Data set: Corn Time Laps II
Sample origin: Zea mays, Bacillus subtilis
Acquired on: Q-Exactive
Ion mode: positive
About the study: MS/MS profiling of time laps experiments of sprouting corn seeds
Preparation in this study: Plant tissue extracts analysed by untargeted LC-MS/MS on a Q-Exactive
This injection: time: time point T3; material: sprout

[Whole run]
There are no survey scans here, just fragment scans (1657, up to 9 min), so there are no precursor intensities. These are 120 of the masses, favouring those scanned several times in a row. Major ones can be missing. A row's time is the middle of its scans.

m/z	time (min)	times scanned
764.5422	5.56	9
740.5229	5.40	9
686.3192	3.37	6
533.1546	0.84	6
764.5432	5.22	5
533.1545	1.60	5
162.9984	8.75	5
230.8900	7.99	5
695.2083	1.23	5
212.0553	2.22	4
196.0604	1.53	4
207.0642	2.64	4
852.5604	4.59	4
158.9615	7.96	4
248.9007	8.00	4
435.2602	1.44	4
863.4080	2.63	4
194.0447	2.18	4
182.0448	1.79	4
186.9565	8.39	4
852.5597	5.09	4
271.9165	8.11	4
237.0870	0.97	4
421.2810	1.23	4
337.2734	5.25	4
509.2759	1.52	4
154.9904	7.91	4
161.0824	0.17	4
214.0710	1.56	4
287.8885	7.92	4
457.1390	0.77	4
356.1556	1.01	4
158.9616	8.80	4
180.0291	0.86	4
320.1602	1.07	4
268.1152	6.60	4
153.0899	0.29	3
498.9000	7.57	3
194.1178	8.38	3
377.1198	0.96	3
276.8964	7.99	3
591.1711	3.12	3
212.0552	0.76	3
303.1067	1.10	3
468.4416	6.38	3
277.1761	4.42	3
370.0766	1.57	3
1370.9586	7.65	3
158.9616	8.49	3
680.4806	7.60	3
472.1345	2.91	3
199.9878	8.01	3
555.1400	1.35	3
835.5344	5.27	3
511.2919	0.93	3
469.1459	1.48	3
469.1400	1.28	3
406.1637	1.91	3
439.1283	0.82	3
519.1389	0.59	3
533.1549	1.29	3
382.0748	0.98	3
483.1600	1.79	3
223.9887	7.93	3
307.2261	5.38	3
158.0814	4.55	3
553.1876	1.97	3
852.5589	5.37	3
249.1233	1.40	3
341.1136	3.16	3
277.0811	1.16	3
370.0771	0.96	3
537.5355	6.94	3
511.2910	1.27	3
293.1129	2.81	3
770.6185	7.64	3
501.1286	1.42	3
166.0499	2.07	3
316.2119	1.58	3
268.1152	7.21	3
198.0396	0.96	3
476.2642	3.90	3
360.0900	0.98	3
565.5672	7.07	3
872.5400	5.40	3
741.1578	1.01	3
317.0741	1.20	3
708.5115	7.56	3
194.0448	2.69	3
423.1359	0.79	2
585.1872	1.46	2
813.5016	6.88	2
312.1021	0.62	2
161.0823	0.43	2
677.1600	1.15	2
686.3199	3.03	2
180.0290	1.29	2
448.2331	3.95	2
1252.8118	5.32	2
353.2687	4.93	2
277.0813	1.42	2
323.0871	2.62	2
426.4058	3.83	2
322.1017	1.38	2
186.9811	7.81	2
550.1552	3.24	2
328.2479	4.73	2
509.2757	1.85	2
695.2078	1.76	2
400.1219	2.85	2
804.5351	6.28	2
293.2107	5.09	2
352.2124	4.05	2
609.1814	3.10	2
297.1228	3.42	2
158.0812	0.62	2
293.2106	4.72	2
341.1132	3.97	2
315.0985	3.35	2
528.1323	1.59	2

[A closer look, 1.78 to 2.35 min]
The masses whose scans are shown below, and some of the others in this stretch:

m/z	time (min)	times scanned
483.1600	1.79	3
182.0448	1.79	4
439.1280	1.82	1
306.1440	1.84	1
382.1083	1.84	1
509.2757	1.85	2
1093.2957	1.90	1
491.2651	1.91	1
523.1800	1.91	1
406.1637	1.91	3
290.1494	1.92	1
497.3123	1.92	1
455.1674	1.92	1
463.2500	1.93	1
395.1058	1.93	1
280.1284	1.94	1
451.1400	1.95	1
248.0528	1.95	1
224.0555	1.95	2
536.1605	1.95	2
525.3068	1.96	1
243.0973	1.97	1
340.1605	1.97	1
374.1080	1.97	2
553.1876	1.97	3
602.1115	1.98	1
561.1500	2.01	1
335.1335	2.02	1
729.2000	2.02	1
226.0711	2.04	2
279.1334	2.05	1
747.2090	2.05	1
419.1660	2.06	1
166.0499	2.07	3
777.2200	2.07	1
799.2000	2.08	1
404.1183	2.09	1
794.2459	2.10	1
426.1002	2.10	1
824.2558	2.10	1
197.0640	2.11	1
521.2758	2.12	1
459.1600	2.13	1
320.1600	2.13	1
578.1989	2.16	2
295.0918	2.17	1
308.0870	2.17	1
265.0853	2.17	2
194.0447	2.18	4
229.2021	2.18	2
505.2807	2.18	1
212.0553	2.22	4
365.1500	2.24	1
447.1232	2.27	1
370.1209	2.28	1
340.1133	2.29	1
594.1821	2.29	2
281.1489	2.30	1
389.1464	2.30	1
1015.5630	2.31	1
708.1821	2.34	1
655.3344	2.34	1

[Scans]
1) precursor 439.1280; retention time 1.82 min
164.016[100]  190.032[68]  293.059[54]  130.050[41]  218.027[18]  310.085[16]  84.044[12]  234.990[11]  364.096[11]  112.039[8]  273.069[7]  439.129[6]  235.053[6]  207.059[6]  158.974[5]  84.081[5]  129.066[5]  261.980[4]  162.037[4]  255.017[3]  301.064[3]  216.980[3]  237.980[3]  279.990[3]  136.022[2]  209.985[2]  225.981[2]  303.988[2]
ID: Ion C18H23N4O7S+, likely [M+H]+ of C18H22N4O7S; structure open. Class: Carboxylic acids and derivatives.
Assigned peaks: m/z 84.044 C4H6NO+; m/z 84.081 C5H10N+; m/z 112.039 C5H6NO2+; m/z 129.066 C5H9N2O2+; m/z 130.050 C5H8NO3+; m/z 158.974 C5H3O4S+; m/z 164.016 C8H6NOS+; m/z 190.032 C10H8NOS+; m/z 207.059 C10H11N2OS+; m/z 218.027 C11H8NO2S+; m/z 234.990 C7H7O7S+; m/z 235.053 C11H11N2O2S+; m/z 273.069 C14H13N2O2S+; m/z 293.059 C13H13N2O4S+; m/z 310.085 C13H16N3O4S+; m/z 364.096 C16H18N3O5S+ (loss of C2H5NO2); m/z 439.129 precursor

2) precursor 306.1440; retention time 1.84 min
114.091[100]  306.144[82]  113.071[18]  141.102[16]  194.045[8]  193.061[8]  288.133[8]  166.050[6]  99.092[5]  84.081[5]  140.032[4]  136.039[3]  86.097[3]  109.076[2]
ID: Candidate ion formulas, none certain: C15H20N3O4+ 0.71. If right, neutral C15H19N3O4, [M+H]+. If C15H20N3O4+: fragment formulas: 288.133 C15H18N3O3+, 194.045 C9H8NO4+, 193.061 C9H9N2O3+, 166.050 C8H8NO3+, 141.102 C7H13N2O+, 114.091 C6H12NO+, 113.071 C5H9N2O+, 99.092 C5H11N2+, 84.081 C5H10N+.

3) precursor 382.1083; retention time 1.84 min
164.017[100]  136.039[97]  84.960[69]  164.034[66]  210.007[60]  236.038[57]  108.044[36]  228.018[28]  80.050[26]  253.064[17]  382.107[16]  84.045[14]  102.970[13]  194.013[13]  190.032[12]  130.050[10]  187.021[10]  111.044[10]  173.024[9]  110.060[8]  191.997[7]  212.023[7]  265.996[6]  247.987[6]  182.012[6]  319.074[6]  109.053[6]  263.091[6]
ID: Small ions: 130.050 C5H8NO3+, 111.044 C6H7O2+, 110.060 C6H8NO+, 108.044 C6H6NO+, 84.045 C4H6NO+, 80.050 C5H6N+. Candidate ion formulas, none certain: C19H21NNaO4S+ 0.12.

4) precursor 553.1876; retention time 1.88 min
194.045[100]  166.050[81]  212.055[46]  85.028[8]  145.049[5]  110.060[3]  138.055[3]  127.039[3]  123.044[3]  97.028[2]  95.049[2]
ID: Tentatively DIBOA dihexose, COc1ccc2c(c1)OC(OC1OC(CO)C(O)C(OC3OC(CO)C(O)C(O)C3O)C1O)C(=O)N2O or a related isomer (C21H29NO15, [M+NH4]+). Class: Benzoxazines.
Candidates for C21H29NO15 [M+NH4]+, with the chance of each: DIBOA dihexose, COc1ccc2c(c1)OC(OC1OC(CO)C(O)C(OC3OC(CO)C(O)C(O)C3O)C1O)C(=O)N2O (0.26); COc1ccc2c(c1)OC(OC1OC(CO)C(O)C(O)C1O)C(=O)N2OC1OC(CO)C(O)C(O)C1O (0.13); COc1ccc2c(c1)OC(OC1OC(COC3OC(CO)C(O)C(O)C3O)C(O)C(O)C1O)C(=O)N2O (in silico) (0.05); COc1ccc2c(c1)OC(OC1OC(CO)C(OC3OC(CO)C(O)C(O)C3O)C(O)C1O)C(=O)N2O (in silico) (0.03); DIMBOA + O-Hex-Hex, COc1ccc2c(c1)OC(OC1OC(CO)C(O)C(O)C1OC1OC(CO)C(O)C(O)C1O)C(=O)N2O (in silico) (0.03); not listed (0.50)
Assigned peaks: m/z 85.028 C4H5O2+; m/z 145.049 C6H9O4+; m/z 166.050 C8H8NO3+; m/z 194.045 C9H8NO4+; m/z 212.055 C9H10NO5+

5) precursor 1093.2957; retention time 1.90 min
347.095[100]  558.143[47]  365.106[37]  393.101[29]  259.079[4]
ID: Comes out with scan 4, and together they fit one molecule, C21H29NO15, as [M+NH4]+ there and [2M+Na]+ here. The ion is then C42H58N2NaO30+.
Candidates for C21H29NO15 [2M+Na]+, with the chance of each: COc1ccc2c(c1)OC(OC1OC(COC3OC(CO)C(O)C(O)C3O)C(O)C(O)C1O)C(=O)N2O (in silico) (0.07); COc1ccc2c(c1)OC(OC1OC(CO)C(OC3OC(CO)C(O)C(O)C3O)C(O)C1O)C(=O)N2O (in silico) (0.07); not listed (0.86)
Assigned peaks: m/z 259.079 C9H16NaO7+; m/z 347.095 C12H20NaO10+

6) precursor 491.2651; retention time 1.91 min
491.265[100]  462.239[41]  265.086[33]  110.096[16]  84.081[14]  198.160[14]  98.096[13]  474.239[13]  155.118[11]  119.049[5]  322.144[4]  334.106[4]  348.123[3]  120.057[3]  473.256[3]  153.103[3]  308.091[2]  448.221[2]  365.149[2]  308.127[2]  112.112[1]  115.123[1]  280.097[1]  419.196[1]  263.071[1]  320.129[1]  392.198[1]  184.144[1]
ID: Ion C28H35N4O4+, likely [M+H]+ of C28H34N4O4; structure open.
Assigned peaks: m/z 84.081 C5H10N+; m/z 98.096 C6H12N+; m/z 110.096 C7H12N+; m/z 119.049 C8H7O+; m/z 153.103 C8H13N2O+; m/z 155.118 C8H15N2O+; m/z 198.160 C10H20N3O+; m/z 265.086 C17H13O3+; m/z 308.091 C18H14NO4+; m/z 322.144 C20H20NO3+; m/z 348.123 C21H18NO4+; m/z 365.149 C21H21N2O4+; m/z 462.239 C27H32N3O4+ (loss of CH3N); m/z 473.256 C28H33N4O3+ (loss of H2O); m/z 474.239 C28H32N3O4+ (loss of NH3); m/z 491.265 precursor

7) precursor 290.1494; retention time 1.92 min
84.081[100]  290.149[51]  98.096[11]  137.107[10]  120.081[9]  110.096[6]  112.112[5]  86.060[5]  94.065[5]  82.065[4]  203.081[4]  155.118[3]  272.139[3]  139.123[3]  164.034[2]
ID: Ion C15H20N3O3+, likely [M+H]+ of C15H19N3O3; structure open.
Assigned peaks: m/z 82.065 C5H8N+; m/z 84.081 C5H10N+; m/z 86.060 C4H8NO+; m/z 94.065 C6H8N+; m/z 98.096 C6H12N+; m/z 110.096 C7H12N+; m/z 112.112 C7H14N+; m/z 120.081 C8H10N+; m/z 137.107 C8H13N2+; m/z 203.081 C11H11N2O2+ (loss of C4H9NO); m/z 290.149 precursor

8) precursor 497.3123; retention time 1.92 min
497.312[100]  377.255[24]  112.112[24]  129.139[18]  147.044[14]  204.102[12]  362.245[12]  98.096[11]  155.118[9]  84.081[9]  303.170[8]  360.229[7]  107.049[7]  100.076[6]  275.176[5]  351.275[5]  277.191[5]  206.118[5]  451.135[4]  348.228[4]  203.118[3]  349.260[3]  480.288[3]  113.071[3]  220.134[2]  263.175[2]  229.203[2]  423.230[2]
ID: Ion C28H41N4O4+, likely [M+H]+ of C28H40N4O4; structure open.
Candidates for C28H40N4O4 [M+H]+, with the chance of each: O=C1CC(c2ccc(O)cc2)NCCCNCCCCN(C(=O)CCc2ccc(O)cc2)CCCN1 (in silico) (0.20); not listed (0.80)
Assigned peaks: m/z 84.081 C5H10N+; m/z 98.096 C6H12N+; m/z 100.076 C5H10NO+; m/z 107.049 C7H7O+; m/z 112.112 C7H14N+; m/z 113.071 C5H9N2O+; m/z 129.139 C7H17N2+; m/z 147.044 C9H7O2+; m/z 155.118 C8H15N2O+; m/z 203.118 C12H15N2O+; m/z 204.102 C12H14NO2+; m/z 206.118 C12H16NO2+; m/z 220.134 C13H18NO2+; m/z 229.203 C11H25N4O+; m/z 263.175 C15H23N2O2+; m/z 275.176 C16H23N2O2+; m/z 277.191 C16H25N2O2+; m/z 303.170 C17H23N2O3+; m/z 348.228 C19H30N3O3+; m/z 349.260 C19H33N4O2+; m/z 351.275 C19H35N4O2+; m/z 360.229 C20H30N3O3+; m/z 362.245 C20H32N3O3+; m/z 377.255 C20H33N4O3+; m/z 497.312 precursor

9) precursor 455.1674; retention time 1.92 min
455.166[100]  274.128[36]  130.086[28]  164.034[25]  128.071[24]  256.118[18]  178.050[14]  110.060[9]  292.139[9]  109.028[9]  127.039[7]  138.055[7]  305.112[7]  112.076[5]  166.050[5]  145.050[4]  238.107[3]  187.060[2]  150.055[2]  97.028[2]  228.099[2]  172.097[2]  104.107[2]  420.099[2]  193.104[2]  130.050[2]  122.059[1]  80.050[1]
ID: Small ions: 172.097 C8H14NO3+, 138.055 C7H8NO2+, 130.086 C6H12NO2+, 128.071 C6H10NO2+, 112.076 C6H10NO+, 110.060 C6H8NO+, 109.028 C6H5O2+.

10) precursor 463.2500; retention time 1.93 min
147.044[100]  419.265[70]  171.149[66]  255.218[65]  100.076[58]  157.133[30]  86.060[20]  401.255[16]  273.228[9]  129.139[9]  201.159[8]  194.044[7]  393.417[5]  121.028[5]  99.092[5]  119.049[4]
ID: Small ions: 171.149 C9H19N2O+, 157.133 C8H17N2O+, 129.139 C7H17N2+, 100.076 C5H10NO+, 86.060 C4H8NO+.

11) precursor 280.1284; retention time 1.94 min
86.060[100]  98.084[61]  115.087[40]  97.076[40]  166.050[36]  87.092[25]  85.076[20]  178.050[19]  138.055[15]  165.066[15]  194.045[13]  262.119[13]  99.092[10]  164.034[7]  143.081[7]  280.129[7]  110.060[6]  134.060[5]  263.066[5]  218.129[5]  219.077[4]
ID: Precursor loses H2O to 262.119. Candidate ion formulas, none certain: C13H18N3O4+ 0.82. If right, neutral C13H17N3O4, [M+H]+. If C13H18N3O4+: fragments: 262.119 C13H16N3O3+, 219.077 C11H11N2O3+, 218.129 C12H16N3O+, 194.045 C9H8NO4+, 178.050 C9H8NO3+, 166.050 C8H8NO3+, 165.066 C8H9N2O2+, 164.034 C8H6NO3+, 143.081 C6H11N2O2+, 138.055 C7H8NO2+, 134.060 C8H8NO+, 115.087 C5H11N2O+, 110.060 C6H8NO+, 99.092 C5H11N2+, 97.076 C5H9N2+, 87.092 C4H11N2+, 86.060 C4H8NO+, 85.076 C4H9N2+.

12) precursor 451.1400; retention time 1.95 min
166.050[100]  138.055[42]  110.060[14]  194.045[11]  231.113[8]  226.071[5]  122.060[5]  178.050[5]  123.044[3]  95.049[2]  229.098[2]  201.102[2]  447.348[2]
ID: Small ions: 138.055 C7H8NO2+, 110.060 C6H8NO+. Candidate ion formulas, none certain: C26H19N4O4+ 0.26.

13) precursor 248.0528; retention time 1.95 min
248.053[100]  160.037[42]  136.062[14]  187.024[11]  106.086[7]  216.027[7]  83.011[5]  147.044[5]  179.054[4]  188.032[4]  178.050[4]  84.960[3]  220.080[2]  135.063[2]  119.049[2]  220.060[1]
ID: Tentatively HDMBOA, COc1ccc2c(c1)OC(O)C(=O)N2OC (C10H11NO5, [M+Na]+). This ion alone may not settle the call.
Assigned peaks: m/z 83.011 C2H4NaO2+; m/z 147.044 C9H7O2+; m/z 160.037 C7H7NNaO2+ (loss of C3H4O3); m/z 178.050 C9H8NO3+ (loss of CH3NaO2); m/z 187.024 C8H6NNaO3+•; m/z 188.032 C8H7NNaO3+ (loss of C2H4O2); m/z 216.027 C9H7NNaO4+ (loss of CH4O); m/z 248.053 precursor

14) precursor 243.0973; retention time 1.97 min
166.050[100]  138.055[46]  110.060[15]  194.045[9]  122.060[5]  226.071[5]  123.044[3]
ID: Elutes with scan 13, and together they fit one molecule, C10H11NO5, as [M+Na]+ there and [M+NH4]+ here. The ion is then C10H15N2O5+.
Candidates for C10H11NO5 [M+NH4]+, with the chance of each: HDMBOA, COc1ccc2c(c1)OC(O)C(=O)N2OC (0.19); COC(=O)C(=O)Nc1cc(OC)ccc1O (in silico) (0.03); not listed (0.78)
Assigned peaks: m/z 110.060 C6H8NO+; m/z 122.060 C7H8NO+; m/z 138.055 C7H8NO2+; m/z 166.050 C8H8NO3+ (loss of C2H7NO2); m/z 194.045 C9H8NO4+; m/z 226.071 C10H12NO5+ (loss of NH3)

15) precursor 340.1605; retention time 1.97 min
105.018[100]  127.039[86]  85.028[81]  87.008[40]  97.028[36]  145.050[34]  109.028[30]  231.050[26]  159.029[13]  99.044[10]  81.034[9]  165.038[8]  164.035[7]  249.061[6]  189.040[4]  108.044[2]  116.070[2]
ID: Ion C13H26NO9+, likely [M+NH4]+ of C13H22O9; structure open.
Candidates for C13H22O9 [M+NH4]+, with the chance of each: CCCCOC1OC(COC(=O)CC(=O)O)C(O)C(O)C1O (in silico) (0.11); CC(C)COC1OC(COC(=O)CC(=O)O)C(O)C(O)C1O (in silico) (0.03); not listed (0.86)
Assigned peaks: m/z 81.034 C5H5O+; m/z 85.028 C4H5O2+; m/z 87.008 C3H3O3+; m/z 97.028 C5H5O2+; m/z 99.044 C5H7O2+; m/z 105.018 C3H5O4+; m/z 109.028 C6H5O2+; m/z 127.039 C6H7O3+; m/z 145.050 C6H9O4+; m/z 159.029 C6H7O5+; m/z 164.035 C8H6NO3+

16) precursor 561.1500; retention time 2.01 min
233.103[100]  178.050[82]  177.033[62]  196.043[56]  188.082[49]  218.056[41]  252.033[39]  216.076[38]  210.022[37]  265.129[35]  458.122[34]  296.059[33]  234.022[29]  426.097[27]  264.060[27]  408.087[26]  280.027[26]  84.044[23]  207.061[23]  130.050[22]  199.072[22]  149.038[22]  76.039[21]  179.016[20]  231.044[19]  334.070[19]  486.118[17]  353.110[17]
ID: Precursor loses C2H5NO2 to 486.118. Small ions: 130.050 C5H8NO3+, 84.044 C4H6NO+, 76.039 C2H6NO2+. Candidate ion formulas, none certain: C21H29N4O12S+ 0.26.

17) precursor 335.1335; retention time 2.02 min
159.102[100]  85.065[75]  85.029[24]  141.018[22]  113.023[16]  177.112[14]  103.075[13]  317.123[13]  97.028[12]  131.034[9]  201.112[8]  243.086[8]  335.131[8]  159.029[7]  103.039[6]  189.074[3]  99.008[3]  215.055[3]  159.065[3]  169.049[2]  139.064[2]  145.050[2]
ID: The ion is C14H23O9+.
Assigned peaks: m/z 85.029 C4H5O2+; m/z 85.065 C5H9O+; m/z 97.028 C5H5O2+; m/z 103.039 C4H7O3+; m/z 103.075 C5H11O2+; m/z 113.023 C5H5O3+; m/z 131.034 C5H7O4+; m/z 141.018 C6H5O4+; m/z 159.029 C6H7O5+; m/z 159.102 C8H15O3+; m/z 177.112 C8H17O4+; m/z 201.112 C10H17O4+; m/z 243.086 C11H15O6+ (loss of C3H8O3); m/z 317.123 C14H21O8+ (loss of H2O); m/z 335.131 precursor

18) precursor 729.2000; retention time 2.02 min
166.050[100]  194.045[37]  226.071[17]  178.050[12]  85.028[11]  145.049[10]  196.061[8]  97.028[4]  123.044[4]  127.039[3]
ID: Tentative composition C30H37N2O19+.
Candidates for C30H36N2O19 [M+H]+, with the chance of each: O=C(O)C1=CC(=CCN2c3cc(O)c(OC4OC(CO)C(O)C(O)C4OC4OC(C(=O)O)C(O)C(O)C4O)cc3CC2C(=O)O)CC(C(=O)O)N1 (0.34); not listed (0.66)
Assigned peaks: m/z 85.028 C4H5O2+; m/z 145.049 C6H9O4+; m/z 166.050 C8H8NO3+; m/z 178.050 C9H8NO3+; m/z 194.045 C9H8NO4+; m/z 196.061 C9H10NO4+; m/z 226.071 C10H12NO5+

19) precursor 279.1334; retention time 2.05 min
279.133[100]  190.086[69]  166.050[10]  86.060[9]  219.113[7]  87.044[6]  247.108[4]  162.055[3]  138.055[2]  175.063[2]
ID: Precursor loses C2H4O2 to 219.113. Candidate ion formulas, none certain: C14H19N2O4+ 0.87. If right, neutral C14H18N2O4, [M+H]+. If C14H19N2O4+: assigned product ions: 247.108 C13H15N2O3+, 219.113 C12H15N2O2+, 190.086 C11H12NO2+, 166.050 C8H8NO3+, 162.055 C9H8NO2+, 87.044 C4H7O2+, 86.060 C4H8NO+.

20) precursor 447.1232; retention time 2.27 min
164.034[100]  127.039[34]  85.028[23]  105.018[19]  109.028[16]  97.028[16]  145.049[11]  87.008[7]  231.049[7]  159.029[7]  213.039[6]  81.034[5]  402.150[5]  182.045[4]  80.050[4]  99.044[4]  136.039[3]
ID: Tentative composition C17H23N2O12+.
Assigned peaks: m/z 80.050 C5H6N+; m/z 81.034 C5H5O+; m/z 85.028 C4H5O2+; m/z 87.008 C3H3O3+; m/z 97.028 C5H5O2+; m/z 99.044 C5H7O2+; m/z 105.018 C3H5O4+; m/z 109.028 C6H5O2+; m/z 127.039 C6H7O3+; m/z 145.049 C6H9O4+; m/z 159.029 C6H7O5+; m/z 164.034 C8H6NO3+; m/z 182.045 C8H8NO4+; m/z 213.039 C9H9O6+; m/z 231.049 C9H11O7+

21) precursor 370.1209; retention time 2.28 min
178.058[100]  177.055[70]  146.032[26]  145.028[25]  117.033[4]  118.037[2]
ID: Tentative composition C17H21O9+. What was isolated is the M+1 isotope of that ion.

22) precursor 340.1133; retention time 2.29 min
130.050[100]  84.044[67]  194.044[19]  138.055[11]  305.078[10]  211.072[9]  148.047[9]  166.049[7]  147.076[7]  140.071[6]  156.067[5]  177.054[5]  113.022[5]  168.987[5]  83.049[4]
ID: Ion C14H18N3O7+, likely [M+H]+ of C14H17N3O7; structure open. Class: Carboxylic acids and derivatives.
Candidates for C14H17N3O7 [M+H]+, with the chance of each: Vulgaxanthin I, NC(=O)CCC(N=CC=C1C=C(C(=O)O)NC(C(=O)O)C1)C(=O)O (0.12); COc1ccc(CC(=O)NC(CCC(N)=O)C(=O)O)cc1[N+](=O)[O-] (in silico) (0.04); not listed (0.84)
Assigned peaks: m/z 83.049 C5H7O+; m/z 84.044 C4H6NO+; m/z 130.050 C5H8NO3+; m/z 138.055 C7H8NO2+; m/z 140.071 C7H10NO2+; m/z 147.076 C5H11N2O3+; m/z 166.049 C8H8NO3+; m/z 194.044 C9H8NO4+; m/z 211.072 C9H11N2O4+; m/z 305.078 C14H13N2O6+ (loss of H2O + NH3)

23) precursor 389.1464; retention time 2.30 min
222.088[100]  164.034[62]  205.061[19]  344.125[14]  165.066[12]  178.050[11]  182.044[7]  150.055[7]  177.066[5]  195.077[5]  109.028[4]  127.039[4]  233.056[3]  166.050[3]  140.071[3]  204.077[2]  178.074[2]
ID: Precursor loses CH3NO to 344.125. Candidate ion formulas, none certain: C18H21N4O6+ 0.23.

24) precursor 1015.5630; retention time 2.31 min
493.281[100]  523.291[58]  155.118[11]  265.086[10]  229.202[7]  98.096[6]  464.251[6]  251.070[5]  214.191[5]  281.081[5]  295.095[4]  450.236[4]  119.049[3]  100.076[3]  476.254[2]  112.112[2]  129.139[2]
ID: Small ions: 155.118 C8H15N2O+, 98.096 C6H12N+.

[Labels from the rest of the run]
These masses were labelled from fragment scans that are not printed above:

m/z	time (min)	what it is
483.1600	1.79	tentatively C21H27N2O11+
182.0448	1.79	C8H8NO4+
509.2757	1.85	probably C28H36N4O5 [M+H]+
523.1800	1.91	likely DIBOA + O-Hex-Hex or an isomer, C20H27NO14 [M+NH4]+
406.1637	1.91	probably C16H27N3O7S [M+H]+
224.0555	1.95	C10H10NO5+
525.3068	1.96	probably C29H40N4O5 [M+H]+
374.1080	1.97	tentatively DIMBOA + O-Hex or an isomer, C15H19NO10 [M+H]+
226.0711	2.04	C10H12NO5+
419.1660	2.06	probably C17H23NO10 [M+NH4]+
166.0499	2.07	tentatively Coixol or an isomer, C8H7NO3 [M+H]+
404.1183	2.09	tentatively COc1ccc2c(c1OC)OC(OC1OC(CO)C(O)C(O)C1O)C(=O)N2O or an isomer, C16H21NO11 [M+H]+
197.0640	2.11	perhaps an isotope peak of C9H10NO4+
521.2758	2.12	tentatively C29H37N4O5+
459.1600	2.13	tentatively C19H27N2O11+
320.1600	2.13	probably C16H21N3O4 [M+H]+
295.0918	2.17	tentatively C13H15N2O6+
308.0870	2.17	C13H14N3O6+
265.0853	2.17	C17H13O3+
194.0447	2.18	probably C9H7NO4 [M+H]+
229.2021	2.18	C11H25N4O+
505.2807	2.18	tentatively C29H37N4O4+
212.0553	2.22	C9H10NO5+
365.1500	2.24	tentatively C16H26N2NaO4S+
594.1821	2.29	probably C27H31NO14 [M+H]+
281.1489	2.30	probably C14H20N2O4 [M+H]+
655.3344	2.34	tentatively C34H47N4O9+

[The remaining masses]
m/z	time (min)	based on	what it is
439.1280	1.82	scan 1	probably C18H22N4O7S [M+H]+
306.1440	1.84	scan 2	unlabelled
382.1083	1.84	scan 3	unlabelled
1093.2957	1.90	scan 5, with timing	probably [2M+Na]+ of the molecule that gives 553.1876 (tentatively DIBOA dihexose or an isomer)
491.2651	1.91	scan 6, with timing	probably [M+H-H2O]+ of the molecule that gives 509.2757 (C28H36N4O5)
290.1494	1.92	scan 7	probably C15H19N3O3 [M+H]+
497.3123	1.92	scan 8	probably C28H40N4O4 [M+H]+
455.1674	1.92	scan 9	unlabelled
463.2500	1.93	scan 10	unlabelled
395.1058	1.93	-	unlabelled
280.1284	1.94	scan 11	unlabelled
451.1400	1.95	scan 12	unlabelled
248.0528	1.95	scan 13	tentatively HDMBOA, C10H11NO5 [M+Na]+
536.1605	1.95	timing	probably [M+H]+ of the molecule that gives 553.1876 (tentatively DIBOA dihexose or an isomer)
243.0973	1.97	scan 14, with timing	probably [M+NH4]+ of the molecule that gives 248.0528 (tentatively HDMBOA)
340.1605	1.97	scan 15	probably C13H22O9 [M+NH4]+
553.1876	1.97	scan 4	tentatively DIBOA dihexose or an isomer, C21H29NO15 [M+NH4]+
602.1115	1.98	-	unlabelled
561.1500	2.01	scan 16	unlabelled
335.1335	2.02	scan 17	C14H23O9+
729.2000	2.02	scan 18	tentatively C30H37N2O19+
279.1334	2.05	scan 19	unlabelled
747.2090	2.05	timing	probably [2M+H]+ of the molecule that gives 374.1080 (tentatively DIMBOA + O-Hex or an isomer)
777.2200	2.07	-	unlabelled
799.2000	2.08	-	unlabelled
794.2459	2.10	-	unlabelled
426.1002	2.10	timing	probably [M+Na]+ of the molecule that gives 404.1183 (C16H21NO11)
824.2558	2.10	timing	probably [2M+NH4]+ of the molecule that gives 404.1183 (C16H21NO11)
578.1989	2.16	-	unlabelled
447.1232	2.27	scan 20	tentatively C17H23N2O12+
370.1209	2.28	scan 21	perhaps an isotope peak of C17H21O9+
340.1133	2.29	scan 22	probably C14H17N3O7 [M+H]+
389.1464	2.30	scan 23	unlabelled
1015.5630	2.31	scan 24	unlabelled
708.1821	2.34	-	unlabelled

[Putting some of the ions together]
- At 1.85 min, 2 masses probably come from one molecule, C28H36N4O5: 509.2757 [M+H]+ and 491.2651 [M+H-H2O]+.
- At 1.95 min, 2 masses probably come from one molecule, tentatively HDMBOA (C10H11NO5): 248.0528 [M+Na]+ and 243.0973 [M+NH4]+.
- At 1.97 min, 2 masses probably come from one molecule, tentatively DIMBOA + O-Hex or an isomer (C15H19NO10): 374.1080 [M+H]+ and 747.2090 [2M+H]+.
- At 1.97 min, 3 masses probably come from one molecule, tentatively DIBOA dihexose or an isomer (C21H29NO15): 553.1876 [M+NH4]+, 536.1605 [M+H]+ and 1093.2957 [2M+Na]+.
- At 2.09 min, 3 masses probably come from one molecule, tentatively COc1ccc2c(c1OC)OC(OC1OC(CO)C(O)C(O)C1O)C(=O)N2O or an isomer (C16H21NO11): 404.1183 [M+H]+, 426.1002 [M+Na]+ and 824.2558 [2M+NH4]+.